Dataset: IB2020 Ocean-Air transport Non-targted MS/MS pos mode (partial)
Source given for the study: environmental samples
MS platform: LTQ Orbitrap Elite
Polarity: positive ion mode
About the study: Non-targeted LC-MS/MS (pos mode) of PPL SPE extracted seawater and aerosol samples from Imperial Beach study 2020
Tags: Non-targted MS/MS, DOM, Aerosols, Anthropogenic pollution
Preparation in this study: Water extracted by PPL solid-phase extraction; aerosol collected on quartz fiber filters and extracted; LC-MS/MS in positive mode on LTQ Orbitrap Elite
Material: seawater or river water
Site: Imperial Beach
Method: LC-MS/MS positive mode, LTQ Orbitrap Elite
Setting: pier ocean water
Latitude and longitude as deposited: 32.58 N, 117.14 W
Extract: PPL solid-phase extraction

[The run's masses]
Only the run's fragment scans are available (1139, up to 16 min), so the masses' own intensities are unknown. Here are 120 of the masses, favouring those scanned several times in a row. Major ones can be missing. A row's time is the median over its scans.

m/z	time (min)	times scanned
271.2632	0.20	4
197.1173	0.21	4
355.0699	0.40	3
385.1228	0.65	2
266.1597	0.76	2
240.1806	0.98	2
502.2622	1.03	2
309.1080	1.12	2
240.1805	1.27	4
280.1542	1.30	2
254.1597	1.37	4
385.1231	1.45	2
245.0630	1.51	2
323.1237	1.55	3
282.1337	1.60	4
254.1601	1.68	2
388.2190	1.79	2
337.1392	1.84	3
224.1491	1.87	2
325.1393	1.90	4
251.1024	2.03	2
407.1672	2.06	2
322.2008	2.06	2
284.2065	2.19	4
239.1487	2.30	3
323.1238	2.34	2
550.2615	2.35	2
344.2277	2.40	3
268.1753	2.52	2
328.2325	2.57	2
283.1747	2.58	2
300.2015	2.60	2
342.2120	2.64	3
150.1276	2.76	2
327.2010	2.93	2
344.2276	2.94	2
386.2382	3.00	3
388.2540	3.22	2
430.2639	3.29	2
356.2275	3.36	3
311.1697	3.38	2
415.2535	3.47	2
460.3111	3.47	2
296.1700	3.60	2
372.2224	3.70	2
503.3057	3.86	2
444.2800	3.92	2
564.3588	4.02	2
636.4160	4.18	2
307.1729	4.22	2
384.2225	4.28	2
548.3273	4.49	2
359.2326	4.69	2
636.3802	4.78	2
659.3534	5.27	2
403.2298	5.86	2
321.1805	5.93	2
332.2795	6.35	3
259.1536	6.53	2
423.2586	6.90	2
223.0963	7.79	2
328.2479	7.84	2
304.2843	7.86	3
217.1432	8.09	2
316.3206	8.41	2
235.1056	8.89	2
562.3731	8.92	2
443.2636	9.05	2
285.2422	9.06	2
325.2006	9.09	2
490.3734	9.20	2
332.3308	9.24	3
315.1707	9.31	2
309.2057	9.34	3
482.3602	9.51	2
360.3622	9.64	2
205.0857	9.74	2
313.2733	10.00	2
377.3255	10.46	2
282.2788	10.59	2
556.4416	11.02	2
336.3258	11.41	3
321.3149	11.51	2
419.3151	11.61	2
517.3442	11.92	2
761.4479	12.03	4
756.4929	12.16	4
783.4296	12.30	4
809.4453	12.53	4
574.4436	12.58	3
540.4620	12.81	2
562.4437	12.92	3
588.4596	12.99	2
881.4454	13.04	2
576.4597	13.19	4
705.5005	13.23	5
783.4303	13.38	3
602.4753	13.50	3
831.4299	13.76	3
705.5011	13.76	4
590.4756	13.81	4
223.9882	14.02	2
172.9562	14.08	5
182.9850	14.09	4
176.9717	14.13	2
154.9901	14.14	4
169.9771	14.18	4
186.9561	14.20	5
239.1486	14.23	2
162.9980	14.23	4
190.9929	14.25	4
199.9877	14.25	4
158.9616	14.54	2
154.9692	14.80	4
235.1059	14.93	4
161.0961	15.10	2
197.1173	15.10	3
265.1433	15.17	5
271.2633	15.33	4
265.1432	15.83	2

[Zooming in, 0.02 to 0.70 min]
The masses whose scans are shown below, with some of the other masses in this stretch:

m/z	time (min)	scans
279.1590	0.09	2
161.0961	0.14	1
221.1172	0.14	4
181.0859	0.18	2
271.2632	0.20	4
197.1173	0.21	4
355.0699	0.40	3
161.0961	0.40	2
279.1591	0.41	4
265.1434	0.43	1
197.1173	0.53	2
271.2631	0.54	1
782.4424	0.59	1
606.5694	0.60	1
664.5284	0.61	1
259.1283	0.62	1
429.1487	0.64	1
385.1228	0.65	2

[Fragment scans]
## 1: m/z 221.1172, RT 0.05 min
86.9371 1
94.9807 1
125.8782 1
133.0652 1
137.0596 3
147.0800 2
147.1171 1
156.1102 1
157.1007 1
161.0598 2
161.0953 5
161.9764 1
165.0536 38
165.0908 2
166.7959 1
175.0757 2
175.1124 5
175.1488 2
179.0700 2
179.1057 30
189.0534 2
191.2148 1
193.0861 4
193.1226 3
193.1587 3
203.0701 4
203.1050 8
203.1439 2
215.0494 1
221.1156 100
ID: Likely formula C13H16O3 ([M+H]+, ion C13H17O3+).
Annotated peaks: 221.1156 = C13H17O3+ precursor; 203.1050 = C13H15O2+ (H2O lost); 179.1057 = C11H15O2+ (C2H2O lost); 179.0700 = C10H11O3+ (C3H6 lost); 165.0908 = C10H13O2+ (C3H4O lost); 165.0536 = C9H9O3+ (C4H8 lost); 161.0953 = C11H13O+ (C2H4O2 lost); 161.0598 = C10H9O2+ (C3H8O lost); 147.0800 = C10H11O+ (C3H6O2 lost); 137.0596 = C8H9O2+ (C5H8O lost)

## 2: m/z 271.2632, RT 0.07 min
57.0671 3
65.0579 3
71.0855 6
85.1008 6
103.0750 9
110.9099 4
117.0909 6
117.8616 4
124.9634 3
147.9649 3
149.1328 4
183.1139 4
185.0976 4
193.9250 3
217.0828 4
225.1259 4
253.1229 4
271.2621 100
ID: Ion formula probably C17H35O2+.

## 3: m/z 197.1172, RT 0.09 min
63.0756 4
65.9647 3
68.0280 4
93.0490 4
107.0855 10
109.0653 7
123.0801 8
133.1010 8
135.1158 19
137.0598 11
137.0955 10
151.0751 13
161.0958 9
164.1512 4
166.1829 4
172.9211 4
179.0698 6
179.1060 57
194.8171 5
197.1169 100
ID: [M+H]+ of C11H16O3; best candidate, uncertain: Loliolide, CC1(C)CC(O)CC2(C)OC(=O)C=C12.
Annotated peaks: 197.1169 = C11H17O3+ precursor; 179.1060 = C11H15O2+ (H2O lost); 161.0958 = C11H13O+ (2 H2O lost); 151.0751 = C9H11O2+ (C2H6O lost); 137.0955 = C9H13O+ (C2H4O2 lost); 137.0598 = C8H9O2+ (C3H8O lost); 135.1158 = C10H15+ (CH2O3 lost); 133.1010 = C10H13+ (CH2O2 + H2O lost); 123.0801 = C8H11O+ (C3H6O2 lost); 107.0855 = C8H11+ (C3H6O3 lost)
Candidates for C11H16O3 [M+H]+, with the chance of each: Loliolide, CC1(C)CC(O)CC2(C)OC(=O)C=C12: 0.59; something else: 0.41

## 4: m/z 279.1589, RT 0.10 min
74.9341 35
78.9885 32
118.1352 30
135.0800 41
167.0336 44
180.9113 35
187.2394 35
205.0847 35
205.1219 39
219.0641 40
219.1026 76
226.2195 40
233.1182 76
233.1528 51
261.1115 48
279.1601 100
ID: Ion formula probably C16H23O4+.

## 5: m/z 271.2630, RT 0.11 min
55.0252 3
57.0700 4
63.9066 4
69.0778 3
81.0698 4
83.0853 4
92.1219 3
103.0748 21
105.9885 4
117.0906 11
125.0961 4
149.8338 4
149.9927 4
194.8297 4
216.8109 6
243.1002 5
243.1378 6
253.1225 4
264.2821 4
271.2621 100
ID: Likely formula C17H34O2 ([M+H]+, ion C17H35O2+).

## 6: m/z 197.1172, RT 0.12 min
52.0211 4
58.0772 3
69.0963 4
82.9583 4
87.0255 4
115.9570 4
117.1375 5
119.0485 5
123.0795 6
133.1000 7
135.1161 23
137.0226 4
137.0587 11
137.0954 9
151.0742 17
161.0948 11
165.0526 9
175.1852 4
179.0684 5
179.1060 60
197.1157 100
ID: Likely Loliolide, CC1(C)CC(O)CC2(C)OC(=O)C=C12 or a close isomer (C11H16O3, [M+H]+).
Annotated peaks: 197.1157 = C11H17O3+ precursor; 179.1060 = C11H15O2+ (H2O lost); 161.0948 = C11H13O+ (2 H2O lost); 151.0742 = C9H11O2+ (C2H6O lost); 137.0954 = C9H13O+ (C2H4O2 lost); 137.0587 = C8H9O2+ (C3H8O lost); 135.1161 = C10H15+ (CH2O3 lost); 133.1000 = C10H13+ (CH2O2 + H2O lost); 123.0795 = C8H11O+ (C3H6O2 lost); 119.0485 = C8H7O+
Candidates for C11H16O3 [M+H]+, with the chance of each: Loliolide, CC1(C)CC(O)CC2(C)OC(=O)C=C12: 0.41; something else: 0.59

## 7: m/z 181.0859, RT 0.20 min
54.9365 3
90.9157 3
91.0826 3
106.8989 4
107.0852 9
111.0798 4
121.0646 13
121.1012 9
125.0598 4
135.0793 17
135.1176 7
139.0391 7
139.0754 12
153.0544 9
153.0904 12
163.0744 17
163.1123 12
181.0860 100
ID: Likely formula C10H12O3 ([M+H]+, ion C10H13O3+).
Annotated peaks: 181.0860 = C10H13O3+ precursor; 163.0744 = C10H11O2+ (H2O lost); 153.0904 = C9H13O2+ (CO lost); 153.0544 = C8H9O3+ (C2H4 lost); 139.0754 = C8H11O2+ (C2H2O lost); 139.0391 = C7H7O3+ (C3H6 lost); 135.0793 = C9H11O+ (CH2O2 lost); 125.0598 = C7H9O2+ (C3H4O lost); 121.0646 = C8H9O+ (C2H4O2 lost); 111.0798 = C7H11O+ (C3H2O2 lost); 107.0852 = C8H11+ (C2H2O3 lost)
Candidates for C10H12O3 [M+H]+, with the chance of each: COc1ccc(CCC(=O)O)cc1: 0.11; something else: 0.89

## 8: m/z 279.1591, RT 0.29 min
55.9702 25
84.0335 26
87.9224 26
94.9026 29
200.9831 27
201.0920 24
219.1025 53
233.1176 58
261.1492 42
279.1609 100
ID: The ion is C16H23O4+. A better scan would help confirm this.

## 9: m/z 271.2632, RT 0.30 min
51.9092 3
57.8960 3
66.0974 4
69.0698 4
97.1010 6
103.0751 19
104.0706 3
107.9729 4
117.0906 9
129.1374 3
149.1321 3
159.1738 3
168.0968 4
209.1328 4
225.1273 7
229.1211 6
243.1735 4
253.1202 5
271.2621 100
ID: The ion is C17H35O2+. A better scan would help confirm this.

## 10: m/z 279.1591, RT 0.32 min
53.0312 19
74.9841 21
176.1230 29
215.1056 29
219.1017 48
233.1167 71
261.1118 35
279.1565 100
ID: Ion formula probably C16H23O4+.

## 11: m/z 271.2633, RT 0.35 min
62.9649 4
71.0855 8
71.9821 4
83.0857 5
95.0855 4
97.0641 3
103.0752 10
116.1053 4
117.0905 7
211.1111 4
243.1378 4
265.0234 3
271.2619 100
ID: Ion formula probably C17H35O2+.
Annotated peaks: 271.2619 = C17H35O2+ precursor; 117.0905 = C6H13O2+; 103.0752 = C5H11O2+; 97.0641 = C6H9O+; 95.0855 = C7H11+; 83.0857 = C6H11+; 71.0855 = C5H11+
Candidates for C17H34O2 [M+H]+, with the chance of each: Methyl hexadecanoate, CCCCCCCCCCCCCCCC(=O)OC: 0.12; something else: 0.88

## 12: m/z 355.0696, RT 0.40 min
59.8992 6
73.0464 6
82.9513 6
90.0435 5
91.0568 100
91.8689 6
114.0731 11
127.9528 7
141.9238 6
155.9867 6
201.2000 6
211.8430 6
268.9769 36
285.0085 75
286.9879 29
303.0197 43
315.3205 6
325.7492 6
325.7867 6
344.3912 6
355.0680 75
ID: Likely siloxane background ion. A better scan would help confirm this.

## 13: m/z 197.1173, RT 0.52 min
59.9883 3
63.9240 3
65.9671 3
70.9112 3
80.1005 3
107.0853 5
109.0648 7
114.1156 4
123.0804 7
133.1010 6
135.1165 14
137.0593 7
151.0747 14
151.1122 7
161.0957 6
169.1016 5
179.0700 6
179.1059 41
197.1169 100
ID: [M+H]+ of C11H16O3; best candidate, uncertain: Loliolide, CC1(C)CC(O)CC2(C)OC(=O)C=C12.
Annotated peaks: 197.1169 = C11H17O3+ precursor; 179.1059 = C11H15O2+ (H2O lost); 161.0957 = C11H13O+ (2 H2O lost); 151.0747 = C9H11O2+ (C2H6O lost); 137.0593 = C8H9O2+ (C3H8O lost); 135.1165 = C10H15+ (CH2O3 lost); 133.1010 = C10H13+ (CH2O2 + H2O lost); 123.0804 = C8H11O+ (C3H6O2 lost); 109.0648 = C7H9O+ (C4H8O2 lost); 107.0853 = C8H11+ (C3H6O3 lost)
Candidates for C11H16O3 [M+H]+, with the chance of each: Loliolide, CC1(C)CC(O)CC2(C)OC(=O)C=C12: 0.59; something else: 0.41

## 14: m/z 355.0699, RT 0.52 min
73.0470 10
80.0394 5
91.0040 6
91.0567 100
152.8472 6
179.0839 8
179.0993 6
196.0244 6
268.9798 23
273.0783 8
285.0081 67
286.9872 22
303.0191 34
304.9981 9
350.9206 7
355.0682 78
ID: Likely siloxane background ion. A better scan would help confirm this.

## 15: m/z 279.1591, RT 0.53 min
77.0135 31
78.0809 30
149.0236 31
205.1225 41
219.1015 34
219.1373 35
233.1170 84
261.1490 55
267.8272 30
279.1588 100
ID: The ion is C16H23O4+. A better scan would help confirm this.

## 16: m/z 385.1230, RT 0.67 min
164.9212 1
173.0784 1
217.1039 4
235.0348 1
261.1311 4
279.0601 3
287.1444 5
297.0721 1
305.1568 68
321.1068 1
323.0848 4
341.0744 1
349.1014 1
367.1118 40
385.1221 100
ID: Ion formula probably C12H27NaO10P+.

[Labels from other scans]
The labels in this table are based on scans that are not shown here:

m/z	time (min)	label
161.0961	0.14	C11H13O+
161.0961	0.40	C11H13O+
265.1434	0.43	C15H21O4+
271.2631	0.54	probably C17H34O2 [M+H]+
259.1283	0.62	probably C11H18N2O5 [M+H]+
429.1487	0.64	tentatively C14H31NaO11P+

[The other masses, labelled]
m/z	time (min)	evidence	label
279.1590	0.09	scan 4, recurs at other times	tentatively C16H23O4+ (perhaps background, or a peak's tail)
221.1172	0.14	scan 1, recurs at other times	probably C13H16O3 [M+H]+ (perhaps background, or a peak's tail)
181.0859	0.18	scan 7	probably C10H12O3 [M+H]+
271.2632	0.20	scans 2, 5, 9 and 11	probably C17H34O2 [M+H]+
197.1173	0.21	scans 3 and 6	likely Loliolide or an isomer, C11H16O3 [M+H]+
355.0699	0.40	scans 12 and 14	probably a siloxane background ion
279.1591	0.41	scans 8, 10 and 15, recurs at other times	probably C16H23O4+ (perhaps background, or a peak's tail)
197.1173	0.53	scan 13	tentatively Loliolide, C11H16O3 [M+H]+
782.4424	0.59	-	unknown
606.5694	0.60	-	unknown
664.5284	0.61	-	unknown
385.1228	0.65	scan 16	tentatively C12H27NaO10P+